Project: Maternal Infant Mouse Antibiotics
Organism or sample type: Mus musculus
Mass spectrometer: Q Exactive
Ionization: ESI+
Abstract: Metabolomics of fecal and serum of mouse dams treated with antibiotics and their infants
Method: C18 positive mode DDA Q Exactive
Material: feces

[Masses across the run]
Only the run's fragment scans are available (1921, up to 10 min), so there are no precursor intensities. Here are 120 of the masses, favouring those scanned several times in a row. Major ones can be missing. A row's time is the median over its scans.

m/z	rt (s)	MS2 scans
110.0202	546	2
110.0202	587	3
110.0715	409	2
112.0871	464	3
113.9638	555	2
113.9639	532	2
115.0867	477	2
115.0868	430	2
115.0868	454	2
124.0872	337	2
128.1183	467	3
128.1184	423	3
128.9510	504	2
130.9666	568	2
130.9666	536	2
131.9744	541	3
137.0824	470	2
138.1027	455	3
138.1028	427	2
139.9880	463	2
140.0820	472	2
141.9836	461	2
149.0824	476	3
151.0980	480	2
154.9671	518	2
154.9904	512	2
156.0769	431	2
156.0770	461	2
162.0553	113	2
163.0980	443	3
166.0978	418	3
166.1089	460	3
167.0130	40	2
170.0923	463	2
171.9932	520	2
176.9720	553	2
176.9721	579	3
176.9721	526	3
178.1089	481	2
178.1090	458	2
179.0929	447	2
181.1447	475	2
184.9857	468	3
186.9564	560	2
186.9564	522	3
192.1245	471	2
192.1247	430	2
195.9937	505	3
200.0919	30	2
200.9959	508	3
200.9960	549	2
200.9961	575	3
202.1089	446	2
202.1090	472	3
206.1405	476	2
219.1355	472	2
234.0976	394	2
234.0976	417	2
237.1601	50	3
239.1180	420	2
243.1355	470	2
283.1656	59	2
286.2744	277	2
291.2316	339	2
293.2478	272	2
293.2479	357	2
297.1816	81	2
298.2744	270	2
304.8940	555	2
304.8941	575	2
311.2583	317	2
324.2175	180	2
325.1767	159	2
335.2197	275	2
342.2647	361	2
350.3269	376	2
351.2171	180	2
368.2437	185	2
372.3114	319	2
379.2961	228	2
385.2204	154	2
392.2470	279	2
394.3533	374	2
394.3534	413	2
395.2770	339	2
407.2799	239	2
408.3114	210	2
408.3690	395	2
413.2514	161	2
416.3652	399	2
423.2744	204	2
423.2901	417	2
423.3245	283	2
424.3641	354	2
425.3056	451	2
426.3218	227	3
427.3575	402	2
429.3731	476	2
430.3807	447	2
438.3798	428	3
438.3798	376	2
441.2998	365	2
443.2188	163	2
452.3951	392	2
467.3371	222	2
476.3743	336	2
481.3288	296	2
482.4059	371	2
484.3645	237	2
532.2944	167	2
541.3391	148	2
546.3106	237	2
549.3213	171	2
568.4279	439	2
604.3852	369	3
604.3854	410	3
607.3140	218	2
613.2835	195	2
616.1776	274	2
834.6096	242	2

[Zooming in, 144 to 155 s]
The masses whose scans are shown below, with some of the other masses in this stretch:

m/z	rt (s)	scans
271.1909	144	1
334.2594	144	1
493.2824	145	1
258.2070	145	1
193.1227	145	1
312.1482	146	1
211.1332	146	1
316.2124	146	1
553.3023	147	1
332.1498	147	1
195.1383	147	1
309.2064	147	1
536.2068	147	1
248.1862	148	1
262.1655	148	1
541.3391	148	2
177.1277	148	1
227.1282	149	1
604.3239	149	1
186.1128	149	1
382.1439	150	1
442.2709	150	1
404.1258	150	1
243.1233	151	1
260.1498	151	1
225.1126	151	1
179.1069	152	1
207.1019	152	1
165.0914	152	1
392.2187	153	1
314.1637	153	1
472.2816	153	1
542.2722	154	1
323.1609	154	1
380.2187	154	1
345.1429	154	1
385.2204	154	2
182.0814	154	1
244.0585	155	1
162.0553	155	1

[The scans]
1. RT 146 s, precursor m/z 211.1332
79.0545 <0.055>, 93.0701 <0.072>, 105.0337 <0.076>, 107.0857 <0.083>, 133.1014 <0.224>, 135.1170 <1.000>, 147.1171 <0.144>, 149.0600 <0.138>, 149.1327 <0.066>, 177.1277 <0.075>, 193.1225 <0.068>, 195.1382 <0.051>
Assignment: Composition C12H19O3+; not identified further. (p = 1.00).
Peaks: m/z 79.0545 C6H7+; m/z 93.0701 C7H9+; m/z 105.0337 C7H5O+; m/z 107.0857 C8H11+; m/z 133.1014 C10H13+ (C2H6O3 lost); m/z 135.1170 C10H15+ (C2H4O3 lost); m/z 147.1171 C11H15+ (CH2O2 + H2O lost); m/z 149.0600 C9H9O2+; m/z 149.1327 C11H17+ (CH2O3 lost); m/z 193.1225 C12H17O2+ (H2O lost)

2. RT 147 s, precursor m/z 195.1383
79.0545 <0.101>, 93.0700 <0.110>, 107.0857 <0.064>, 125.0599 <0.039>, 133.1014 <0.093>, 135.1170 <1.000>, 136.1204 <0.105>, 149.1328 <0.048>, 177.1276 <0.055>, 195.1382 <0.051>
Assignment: Composition C12H19O2+; not identified further. (p = 1.00).
Peaks: m/z 79.0545 C6H7+; m/z 93.0700 C7H9+; m/z 107.0857 C8H11+ (C4H8O2 lost); m/z 133.1014 C10H13+ (C2H6O2 lost); m/z 135.1170 C10H15+ (C2H4O2 lost); m/z 149.1328 C11H17+ (CH2O2 lost); m/z 177.1276 C12H17O+ (H2O lost); m/z 195.1382 precursor

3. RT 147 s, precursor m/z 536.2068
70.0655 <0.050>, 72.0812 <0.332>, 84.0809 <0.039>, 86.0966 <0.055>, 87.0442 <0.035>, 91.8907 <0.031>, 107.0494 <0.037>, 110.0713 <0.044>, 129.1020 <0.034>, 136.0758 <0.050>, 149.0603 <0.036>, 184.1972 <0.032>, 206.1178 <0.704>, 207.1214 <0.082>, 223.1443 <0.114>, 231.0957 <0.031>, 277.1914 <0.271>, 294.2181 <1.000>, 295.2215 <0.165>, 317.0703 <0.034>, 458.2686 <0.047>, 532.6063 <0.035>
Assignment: Ion C25H34N3O8S+, likely [M+H]+ of C25H33N3O8S; structure open. (p = 0.81).
Peaks: m/z 70.0655 C4H8N+; m/z 72.0812 C4H10N+; m/z 86.0966 C5H12N+; m/z 110.0713 C5H8N3+; m/z 136.0758 C8H10NO+; m/z 206.1178 C12H16NO2+; m/z 223.1443 C12H19N2O2+; m/z 277.1914 C16H25N2O2+; m/z 294.2181 C16H28N3O2+

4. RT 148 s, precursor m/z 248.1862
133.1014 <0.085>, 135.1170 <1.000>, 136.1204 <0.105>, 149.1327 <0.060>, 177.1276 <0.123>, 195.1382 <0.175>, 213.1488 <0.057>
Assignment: Composition C12H26NO4+; not identified further. (p = 0.99).
Peaks: m/z 133.1014 C10H13+; m/z 135.1170 C10H15+; m/z 149.1327 C11H17+; m/z 177.1276 C12H17O+; m/z 195.1382 C12H19O2+ (2 H2O + NH3 lost); m/z 213.1488 C12H21O3+ (H2O + NH3 lost)

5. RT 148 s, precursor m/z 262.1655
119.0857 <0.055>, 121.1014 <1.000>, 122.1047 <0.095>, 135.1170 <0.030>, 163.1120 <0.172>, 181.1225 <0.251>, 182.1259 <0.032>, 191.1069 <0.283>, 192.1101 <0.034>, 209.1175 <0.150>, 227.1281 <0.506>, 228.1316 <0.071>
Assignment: Ion C12H24NO5+, likely [M+NH4]+ of C12H20O5; structure open. (p = 0.98).
Peaks: m/z 119.0857 C9H11+; m/z 121.1014 C9H13+; m/z 163.1120 C11H15O+; m/z 181.1225 C11H17O2+; m/z 191.1069 C12H15O2+; m/z 209.1175 C12H17O3+ (2 H2O + NH3 lost); m/z 227.1281 C12H19O4+ (H2O + NH3 lost)

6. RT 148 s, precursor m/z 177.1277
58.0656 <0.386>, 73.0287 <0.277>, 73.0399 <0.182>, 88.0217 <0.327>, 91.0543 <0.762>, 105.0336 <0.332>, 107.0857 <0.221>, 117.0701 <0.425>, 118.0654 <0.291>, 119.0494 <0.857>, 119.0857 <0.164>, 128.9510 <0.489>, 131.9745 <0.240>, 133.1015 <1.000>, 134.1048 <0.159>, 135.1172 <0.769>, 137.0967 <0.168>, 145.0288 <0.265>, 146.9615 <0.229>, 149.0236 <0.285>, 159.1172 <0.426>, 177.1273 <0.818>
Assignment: Composition C12H17O+; not identified further. (p = 1.00).
Peaks: m/z 91.0543 C7H7+ (C5H10O lost); m/z 105.0336 C7H5O+ (C5H12 lost); m/z 107.0857 C8H11+ (C4H6O lost); m/z 117.0701 C9H9+ (C3H8O lost); m/z 119.0494 C8H7O+ (C4H10 lost); m/z 119.0857 C9H11+ (C3H6O lost); m/z 133.1015 C10H13+ (C2H4O lost); m/z 135.1172 C10H15+ (C2H2O lost); m/z 137.0967 C9H13O+ (C3H4 lost); m/z 159.1172 C12H15+ (H2O lost); m/z 177.1273 precursor

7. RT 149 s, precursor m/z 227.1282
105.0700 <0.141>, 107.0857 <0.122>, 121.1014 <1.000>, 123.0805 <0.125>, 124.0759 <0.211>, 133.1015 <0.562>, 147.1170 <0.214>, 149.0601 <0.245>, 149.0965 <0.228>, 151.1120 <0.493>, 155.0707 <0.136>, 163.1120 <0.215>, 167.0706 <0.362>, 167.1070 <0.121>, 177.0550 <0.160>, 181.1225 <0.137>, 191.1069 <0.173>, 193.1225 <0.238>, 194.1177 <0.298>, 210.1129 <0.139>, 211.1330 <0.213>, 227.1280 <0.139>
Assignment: Composition C12H19O4+; not identified further. (p = 1.00).
Peaks: m/z 105.0700 C8H9+; m/z 107.0857 C8H11+; m/z 121.1014 C9H13+; m/z 123.0805 C8H11O+; m/z 133.1015 C10H13+ (C2H6O4 lost); m/z 147.1170 C11H15+ (CH4O4 lost); m/z 149.0601 C9H9O2+; m/z 149.0965 C10H13O+ (C2H6O3 lost); m/z 151.1120 C10H15O+ (C2H4O3 lost); m/z 155.0707 C8H11O3+ (C4H8O lost); m/z 163.1120 C11H15O+ (CH2O2 + H2O lost); m/z 167.0706 C9H11O3+ (C3H8O lost); m/z 167.1070 C10H15O2+ (C2H4O2 lost); m/z 181.1225 C11H17O2+ (CH2O2 lost); m/z 191.1069 C12H15O2+ (2 H2O lost); m/z 227.1280 precursor

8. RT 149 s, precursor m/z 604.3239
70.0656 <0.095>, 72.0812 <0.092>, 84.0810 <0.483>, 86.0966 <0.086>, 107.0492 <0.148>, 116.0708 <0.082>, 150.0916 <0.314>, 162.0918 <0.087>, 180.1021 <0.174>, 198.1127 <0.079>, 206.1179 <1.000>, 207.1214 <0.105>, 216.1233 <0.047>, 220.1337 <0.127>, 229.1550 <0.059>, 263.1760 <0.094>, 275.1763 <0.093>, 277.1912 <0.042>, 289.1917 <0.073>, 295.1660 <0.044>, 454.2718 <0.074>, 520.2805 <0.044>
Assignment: By mass alone: 150.0916 C9H12NO+, 116.0708 C5H10NO2+, 107.0492 C7H7O+, 86.0966 C5H12N+, 84.0810 C5H10N+, 72.0812 C4H10N+, 70.0656 C4H8N+. Possible markers: 84.0810 (lysine or pipecolate immonium). Tentative formulas, best first: C31H46N3O9+ 0.46.

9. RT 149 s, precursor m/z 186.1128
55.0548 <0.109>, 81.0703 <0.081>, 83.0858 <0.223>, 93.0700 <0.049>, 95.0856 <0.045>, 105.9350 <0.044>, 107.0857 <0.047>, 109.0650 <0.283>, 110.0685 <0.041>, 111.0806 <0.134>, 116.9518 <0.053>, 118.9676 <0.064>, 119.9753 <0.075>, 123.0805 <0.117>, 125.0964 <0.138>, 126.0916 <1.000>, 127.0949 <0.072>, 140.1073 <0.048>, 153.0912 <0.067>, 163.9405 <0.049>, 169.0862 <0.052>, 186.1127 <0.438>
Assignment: Ion C9H16NO3+, likely [M+H]+ of C9H15NO3; structure open. (p = 0.88).
Peaks: m/z 55.0548 C4H7+; m/z 81.0703 C6H9+; m/z 83.0858 C6H11+; m/z 93.0700 C7H9+ (C2H7NO3 lost); m/z 95.0856 C7H11+ (C2H5NO3 lost); m/z 107.0857 C8H11+ (CH5NO3 lost); m/z 109.0650 C7H9O+ (C2H7NO2 lost); m/z 111.0806 C7H11O+ (C2H5NO2 lost); m/z 123.0805 C8H11O+ (CH5NO2 lost); m/z 125.0964 C8H13O+ (CH3NO2 lost); m/z 126.0916 C7H12NO+ (C2H4O2 lost); m/z 140.1073 C8H14NO+ (CH2O2 lost); m/z 169.0862 C9H13O3+ (NH3 lost); m/z 186.1127 precursor

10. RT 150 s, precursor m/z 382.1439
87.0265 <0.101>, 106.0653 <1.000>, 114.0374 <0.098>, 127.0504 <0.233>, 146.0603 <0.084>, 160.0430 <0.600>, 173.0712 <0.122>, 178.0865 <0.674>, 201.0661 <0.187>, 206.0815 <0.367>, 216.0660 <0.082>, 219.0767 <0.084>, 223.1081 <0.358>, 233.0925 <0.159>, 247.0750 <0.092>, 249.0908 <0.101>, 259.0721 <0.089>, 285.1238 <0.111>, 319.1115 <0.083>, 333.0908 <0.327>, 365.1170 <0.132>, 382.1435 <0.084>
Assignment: Ion C17H24N3O5S+, likely [M+H]+ of C17H23N3O5S; structure open. (p = 0.80). Class: Carboxylic acids and derivatives.
Ranked candidates for C17H23N3O5S [M+H]+: COC(=O)C(NC(=O)C(N)c1ccccc1)C1NC(C(=O)O)C(C)(C)S1 (in silico): 0.14; something else: 0.86
Peaks: m/z 87.0265 C4H7S+; m/z 106.0653 C7H8N+; m/z 114.0374 C5H8NS+; m/z 127.0504 C5H7N2O2+; m/z 146.0603 C9H8NO+; m/z 160.0430 C6H10NO2S+; m/z 173.0712 C10H9N2O+; m/z 178.0865 C10H12NO2+; m/z 201.0661 C11H9N2O2+; m/z 206.0815 C11H12NO3+; m/z 219.0767 C11H11N2O3+; m/z 223.1081 C11H15N2O3+; m/z 233.0925 C12H13N2O3+; m/z 247.0750 C9H15N2O4S+; m/z 249.0908 C9H17N2O4S+; m/z 259.0721 C13H11N2O4+; m/z 285.1238 C16H17N2O3+; m/z 319.1115 C16H19N2O3S+ (CH5NO2 lost); m/z 333.0908 C16H17N2O4S+; m/z 365.1170 C17H21N2O5S+ (NH3 lost); m/z 382.1435 precursor

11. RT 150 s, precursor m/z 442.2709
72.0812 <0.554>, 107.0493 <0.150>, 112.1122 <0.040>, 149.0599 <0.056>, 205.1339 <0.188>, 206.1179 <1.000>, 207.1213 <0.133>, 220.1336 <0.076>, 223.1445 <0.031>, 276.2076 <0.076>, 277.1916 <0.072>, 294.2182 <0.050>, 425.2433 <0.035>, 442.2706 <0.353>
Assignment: Ion C25H36N3O4+, likely [M+H]+ of C25H35N3O4; structure open. (p = 0.97). Class: Phenols.
Ranked candidates for C25H35N3O4 [M+H]+: NCCCCN(CCCNC(=O)CCc1ccc(O)cc1)C(=O)CCc1ccc(O)cc1 (in silico): 0.17; O=C(CCc1ccc(O)cc1)NCCCCNCCCNC(=O)CCc1ccc(O)cc1 (in silico): 0.03; something else: 0.80
Peaks: m/z 72.0812 C4H10N+; m/z 107.0493 C7H7O+; m/z 112.1122 C7H14N+; m/z 149.0599 C9H9O2+; m/z 205.1339 C12H17N2O+; m/z 206.1179 C12H16NO2+; m/z 220.1336 C13H18NO2+; m/z 276.2076 C16H26N3O+; m/z 277.1916 C16H25N2O2+; m/z 294.2182 C16H28N3O2+; m/z 442.2706 precursor

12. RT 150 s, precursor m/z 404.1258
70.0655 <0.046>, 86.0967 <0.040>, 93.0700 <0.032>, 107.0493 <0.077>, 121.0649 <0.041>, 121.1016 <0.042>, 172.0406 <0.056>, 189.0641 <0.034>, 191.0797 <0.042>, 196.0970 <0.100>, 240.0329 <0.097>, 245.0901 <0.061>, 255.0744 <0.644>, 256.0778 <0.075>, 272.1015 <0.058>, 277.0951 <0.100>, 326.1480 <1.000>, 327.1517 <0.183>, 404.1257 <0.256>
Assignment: Comes out with scan 10, and together they fit one molecule, C17H23N3O5S, as [M+H]+ there and [M+Na]+ here. That would make the ion C17H23N3NaO5S+.
Peaks: m/z 70.0655 C4H8N+; m/z 86.0967 C5H12N+; m/z 107.0493 C7H7O+; m/z 121.0649 C8H9O+; m/z 121.1016 C9H13+; m/z 172.0406 C5H11NNaO2S+; m/z 191.0797 C8H12N2NaO2+; m/z 196.0970 C10H14NO3+; m/z 240.0329 C10H10NO4S+; m/z 245.0901 C11H14N2NaO3+; m/z 255.0744 C12H12N2NaO3+; m/z 272.1015 C12H15N3NaO3+; m/z 326.1480 C16H21N3NaO3+ (CH2O2S lost); m/z 404.1257 precursor

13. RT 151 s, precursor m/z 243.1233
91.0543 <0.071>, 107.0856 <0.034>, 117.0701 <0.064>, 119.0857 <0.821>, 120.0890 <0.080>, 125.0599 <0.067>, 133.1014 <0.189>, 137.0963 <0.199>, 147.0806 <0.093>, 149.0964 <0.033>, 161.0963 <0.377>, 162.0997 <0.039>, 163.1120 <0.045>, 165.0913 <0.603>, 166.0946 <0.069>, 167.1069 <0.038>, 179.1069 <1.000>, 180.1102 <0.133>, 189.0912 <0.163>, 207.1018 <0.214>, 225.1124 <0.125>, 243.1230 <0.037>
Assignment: Composition C12H19O5+; not identified further. (p = 1.00).
Peaks: m/z 91.0543 C7H7+; m/z 117.0701 C9H9+; m/z 119.0857 C9H11+; m/z 125.0599 C7H9O2+; m/z 133.1014 C10H13+; m/z 137.0963 C9H13O+; m/z 147.0806 C10H11O+; m/z 161.0963 C11H13O+; m/z 163.1120 C11H15O+ (CH4O4 lost); m/z 165.0913 C10H13O2+ (C2H6O3 lost); m/z 179.1069 C11H15O2+ (CH2O2 + H2O lost); m/z 189.0912 C12H13O2+ (3 H2O lost); m/z 207.1018 C12H15O3+ (2 H2O lost); m/z 225.1124 C12H17O4+ (H2O lost); m/z 243.1230 precursor

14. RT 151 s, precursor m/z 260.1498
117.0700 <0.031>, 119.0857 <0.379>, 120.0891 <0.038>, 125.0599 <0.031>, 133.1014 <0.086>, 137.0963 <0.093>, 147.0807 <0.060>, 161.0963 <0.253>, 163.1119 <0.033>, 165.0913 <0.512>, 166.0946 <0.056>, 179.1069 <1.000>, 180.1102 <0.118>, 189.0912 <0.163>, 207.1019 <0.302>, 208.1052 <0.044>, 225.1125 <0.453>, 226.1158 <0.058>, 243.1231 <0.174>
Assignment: Ion C12H22NO5+, likely [M+NH4]+ of C12H18O5; structure open. (p = 0.98).
Peaks: m/z 119.0857 C9H11+; m/z 133.1014 C10H13+; m/z 137.0963 C9H13O+; m/z 147.0807 C10H11O+; m/z 161.0963 C11H13O+; m/z 165.0913 C10H13O2+; m/z 179.1069 C11H15O2+; m/z 189.0912 C12H13O2+; m/z 207.1019 C12H15O3+ (2 H2O + NH3 lost); m/z 225.1125 C12H17O4+ (H2O + NH3 lost); m/z 243.1231 C12H19O5+ (NH3 lost)

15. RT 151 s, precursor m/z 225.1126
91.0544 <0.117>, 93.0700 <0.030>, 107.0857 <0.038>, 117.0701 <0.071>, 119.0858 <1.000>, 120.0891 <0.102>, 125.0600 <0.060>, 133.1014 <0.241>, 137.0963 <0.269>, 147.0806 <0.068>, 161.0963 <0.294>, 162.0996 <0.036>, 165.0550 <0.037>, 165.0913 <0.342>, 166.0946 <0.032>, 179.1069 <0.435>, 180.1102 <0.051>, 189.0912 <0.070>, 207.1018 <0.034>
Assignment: Appears at about the same time as scan 14, and together they fit one molecule, C12H18O5, as [M+NH4]+ there and [M+H-H2O]+ here. So this ion is probably C12H17O4+.
Peaks: m/z 91.0544 C7H7+; m/z 117.0701 C9H9+; m/z 119.0858 C9H11+; m/z 125.0600 C7H9O2+; m/z 133.1014 C10H13+ (C2H4O4 lost); m/z 137.0963 C9H13O+ (C3H4O3 lost); m/z 147.0806 C10H11O+ (C2H6O3 lost); m/z 161.0963 C11H13O+ (CH2O2 + H2O lost); m/z 165.0913 C10H13O2+ (C2H4O2 lost); m/z 179.1069 C11H15O2+ (CH2O2 lost); m/z 189.0912 C12H13O2+ (2 H2O lost)

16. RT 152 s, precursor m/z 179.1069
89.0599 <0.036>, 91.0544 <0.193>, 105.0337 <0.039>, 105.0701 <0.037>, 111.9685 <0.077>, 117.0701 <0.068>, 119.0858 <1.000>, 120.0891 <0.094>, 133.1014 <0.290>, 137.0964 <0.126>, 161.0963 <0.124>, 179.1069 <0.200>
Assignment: Composition C11H15O2+; not identified further. (p = 1.00).
Peaks: m/z 91.0544 C7H7+ (C4H8O2 lost); m/z 117.0701 C9H9+ (C2H6O2 lost); m/z 119.0858 C9H11+ (C2H4O2 lost); m/z 133.1014 C10H13+ (CH2O2 lost); m/z 137.0964 C9H13O+ (C2H2O lost); m/z 161.0963 C11H13O+ (H2O lost); m/z 179.1069 precursor

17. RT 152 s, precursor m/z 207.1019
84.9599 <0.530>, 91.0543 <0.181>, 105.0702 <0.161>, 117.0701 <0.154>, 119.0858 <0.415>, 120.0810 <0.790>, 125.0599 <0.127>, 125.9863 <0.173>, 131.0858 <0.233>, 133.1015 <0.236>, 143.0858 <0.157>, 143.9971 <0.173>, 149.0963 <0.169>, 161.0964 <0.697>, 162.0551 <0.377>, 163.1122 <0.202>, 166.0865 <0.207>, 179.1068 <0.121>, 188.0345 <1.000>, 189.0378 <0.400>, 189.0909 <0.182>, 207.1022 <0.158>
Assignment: Precursor loses H2O to 189.0909, CO2 to 163.1122, CH2O2 to 161.0964, C2H2O3 to 133.1015. By mass alone: 166.0865 C9H12NO2+, 163.1122 C11H15O+, 149.0963 C10H13O+, 143.0858 C11H11+, 133.1015 C10H13+, 131.0858 C10H11+, 125.0599 C7H9O2+, 119.0858 C9H11+, 117.0701 C9H9+, 105.0702 C8H9+, 91.0543 C7H7+. Possible markers: 91.0543 (benzyl or tropylium).

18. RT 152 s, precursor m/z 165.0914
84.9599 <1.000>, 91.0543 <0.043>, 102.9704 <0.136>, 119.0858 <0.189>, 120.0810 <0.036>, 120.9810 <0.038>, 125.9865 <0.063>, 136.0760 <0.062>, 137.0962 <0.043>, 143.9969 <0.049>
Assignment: Ion C10H13O2+, likely [M+H]+ of C10H12O2; structure open. Some main peaks are unassigned, so the spectrum may be mixed.

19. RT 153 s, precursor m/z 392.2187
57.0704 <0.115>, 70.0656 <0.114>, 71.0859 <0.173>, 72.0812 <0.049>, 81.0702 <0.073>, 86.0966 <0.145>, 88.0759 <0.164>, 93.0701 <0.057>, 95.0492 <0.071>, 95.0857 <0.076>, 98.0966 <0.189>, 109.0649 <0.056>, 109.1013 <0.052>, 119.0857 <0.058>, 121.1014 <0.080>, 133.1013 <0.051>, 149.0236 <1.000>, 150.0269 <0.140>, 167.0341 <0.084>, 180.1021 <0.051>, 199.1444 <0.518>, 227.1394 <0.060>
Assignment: Ion formula probably C20H30N3O5+. (p = 0.56).
Peaks: m/z 57.0704 C4H9+; m/z 70.0656 C4H8N+; m/z 71.0859 C5H11+; m/z 72.0812 C4H10N+; m/z 81.0702 C6H9+; m/z 86.0966 C5H12N+; m/z 88.0759 C4H10NO+; m/z 93.0701 C7H9+; m/z 95.0492 C6H7O+; m/z 95.0857 C7H11+; m/z 98.0966 C6H12N+; m/z 109.0649 C7H9O+; m/z 109.1013 C8H13+; m/z 119.0857 C9H11+; m/z 121.1014 C9H13+; m/z 133.1013 C10H13+; m/z 149.0236 C8H5O3+; m/z 167.0341 C8H7O4+; m/z 180.1021 C10H14NO2+; m/z 199.1444 C10H19N2O2+; m/z 227.1394 C11H19N2O3+

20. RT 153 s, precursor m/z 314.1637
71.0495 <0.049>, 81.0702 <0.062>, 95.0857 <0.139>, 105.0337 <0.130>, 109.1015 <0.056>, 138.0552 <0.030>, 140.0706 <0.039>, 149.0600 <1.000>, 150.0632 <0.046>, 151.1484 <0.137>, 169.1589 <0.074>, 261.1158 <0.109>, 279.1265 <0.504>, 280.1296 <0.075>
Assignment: Precursor loses H2O + NH3 to 279.1265. By mass alone: 169.1589 C11H21O+, 151.1484 C11H19+, 109.1015 C8H13+, 95.0857 C7H11+, 81.0702 C6H9+. Tentative formulas, best first: C12H28NO6S+ 0.13.

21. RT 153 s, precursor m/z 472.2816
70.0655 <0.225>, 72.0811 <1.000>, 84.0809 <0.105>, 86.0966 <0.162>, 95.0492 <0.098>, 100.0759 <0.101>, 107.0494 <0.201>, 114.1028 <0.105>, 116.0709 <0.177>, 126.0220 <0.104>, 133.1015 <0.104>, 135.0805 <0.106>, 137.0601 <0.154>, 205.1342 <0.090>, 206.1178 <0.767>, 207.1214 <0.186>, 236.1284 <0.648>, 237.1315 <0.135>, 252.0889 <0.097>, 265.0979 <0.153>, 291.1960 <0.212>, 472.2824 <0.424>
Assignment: Ion formula probably C26H38N3O5+. (p = 0.57).
Ranked candidates for C26H37N3O5 [M+H]+: COc1cc(CCC(=O)NCCCCNCCCNC(=O)CCc2ccc(O)cc2)ccc1O (in silico): 0.11; something else: 0.89
Peaks: m/z 70.0655 C4H8N+; m/z 72.0811 C4H10N+; m/z 84.0809 C5H10N+; m/z 86.0966 C5H12N+; m/z 95.0492 C6H7O+; m/z 100.0759 C5H10NO+; m/z 107.0494 C7H7O+; m/z 114.1028 C5H12N3+; m/z 116.0709 C5H10NO2+; m/z 133.1015 C10H13+; m/z 135.0805 C9H11O+; m/z 137.0601 C8H9O2+; m/z 205.1342 C12H17N2O+; m/z 206.1178 C12H16NO2+; m/z 236.1284 C13H18NO3+; m/z 291.1960 C18H27O3+; m/z 472.2824 precursor

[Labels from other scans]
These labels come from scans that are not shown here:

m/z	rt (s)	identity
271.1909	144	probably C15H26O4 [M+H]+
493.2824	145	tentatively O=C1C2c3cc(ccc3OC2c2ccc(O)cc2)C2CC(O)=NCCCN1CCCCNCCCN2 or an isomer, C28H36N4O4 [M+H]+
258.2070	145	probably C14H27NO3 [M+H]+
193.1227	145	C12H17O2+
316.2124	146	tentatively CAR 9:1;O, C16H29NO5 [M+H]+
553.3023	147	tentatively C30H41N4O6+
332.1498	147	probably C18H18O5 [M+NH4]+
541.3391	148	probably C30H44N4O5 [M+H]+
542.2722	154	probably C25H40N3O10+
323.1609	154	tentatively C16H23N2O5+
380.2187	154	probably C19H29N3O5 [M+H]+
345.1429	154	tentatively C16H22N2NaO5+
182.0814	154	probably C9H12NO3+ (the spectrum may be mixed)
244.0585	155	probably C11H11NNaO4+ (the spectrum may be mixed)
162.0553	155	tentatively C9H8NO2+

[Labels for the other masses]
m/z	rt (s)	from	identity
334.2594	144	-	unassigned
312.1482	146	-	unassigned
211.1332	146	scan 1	C12H19O3+
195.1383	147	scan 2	C12H19O2+
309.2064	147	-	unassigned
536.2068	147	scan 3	probably C25H33N3O8S [M+H]+
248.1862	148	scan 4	C12H26NO4+
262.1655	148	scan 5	probably C12H20O5 [M+NH4]+
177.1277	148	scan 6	C12H17O+
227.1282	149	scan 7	C12H19O4+
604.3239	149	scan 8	unassigned
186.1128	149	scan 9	probably C9H15NO3 [M+H]+
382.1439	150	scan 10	probably C17H23N3O5S [M+H]+
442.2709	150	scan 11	probably C25H35N3O4 [M+H]+
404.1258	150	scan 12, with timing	probably [M+Na]+ of the molecule that gives 382.1439 (C17H23N3O5S)
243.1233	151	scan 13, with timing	probably [M+H]+ of the molecule that gives 260.1498 (C12H18O5)
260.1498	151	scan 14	probably C12H18O5 [M+NH4]+
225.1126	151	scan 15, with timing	probably [M+H-H2O]+ of the molecule that gives 260.1498 (C12H18O5)
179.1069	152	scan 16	C11H15O2+
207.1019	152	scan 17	unassigned
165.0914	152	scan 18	probably C10H12O2 [M+H]+ (the spectrum may be mixed)
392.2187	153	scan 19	tentatively C20H30N3O5+
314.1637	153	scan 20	unassigned
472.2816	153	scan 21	tentatively C26H38N3O5+
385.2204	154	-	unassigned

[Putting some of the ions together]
- At 150 s, 2 masses probably come from one molecule, C17H23N3O5S: 382.1439 [M+H]+ and 404.1258 [M+Na]+.
- At 151 s, 3 masses probably come from one molecule, C12H18O5: 260.1498 [M+NH4]+, 243.1233 [M+H]+ and 225.1126 [M+H-H2O]+.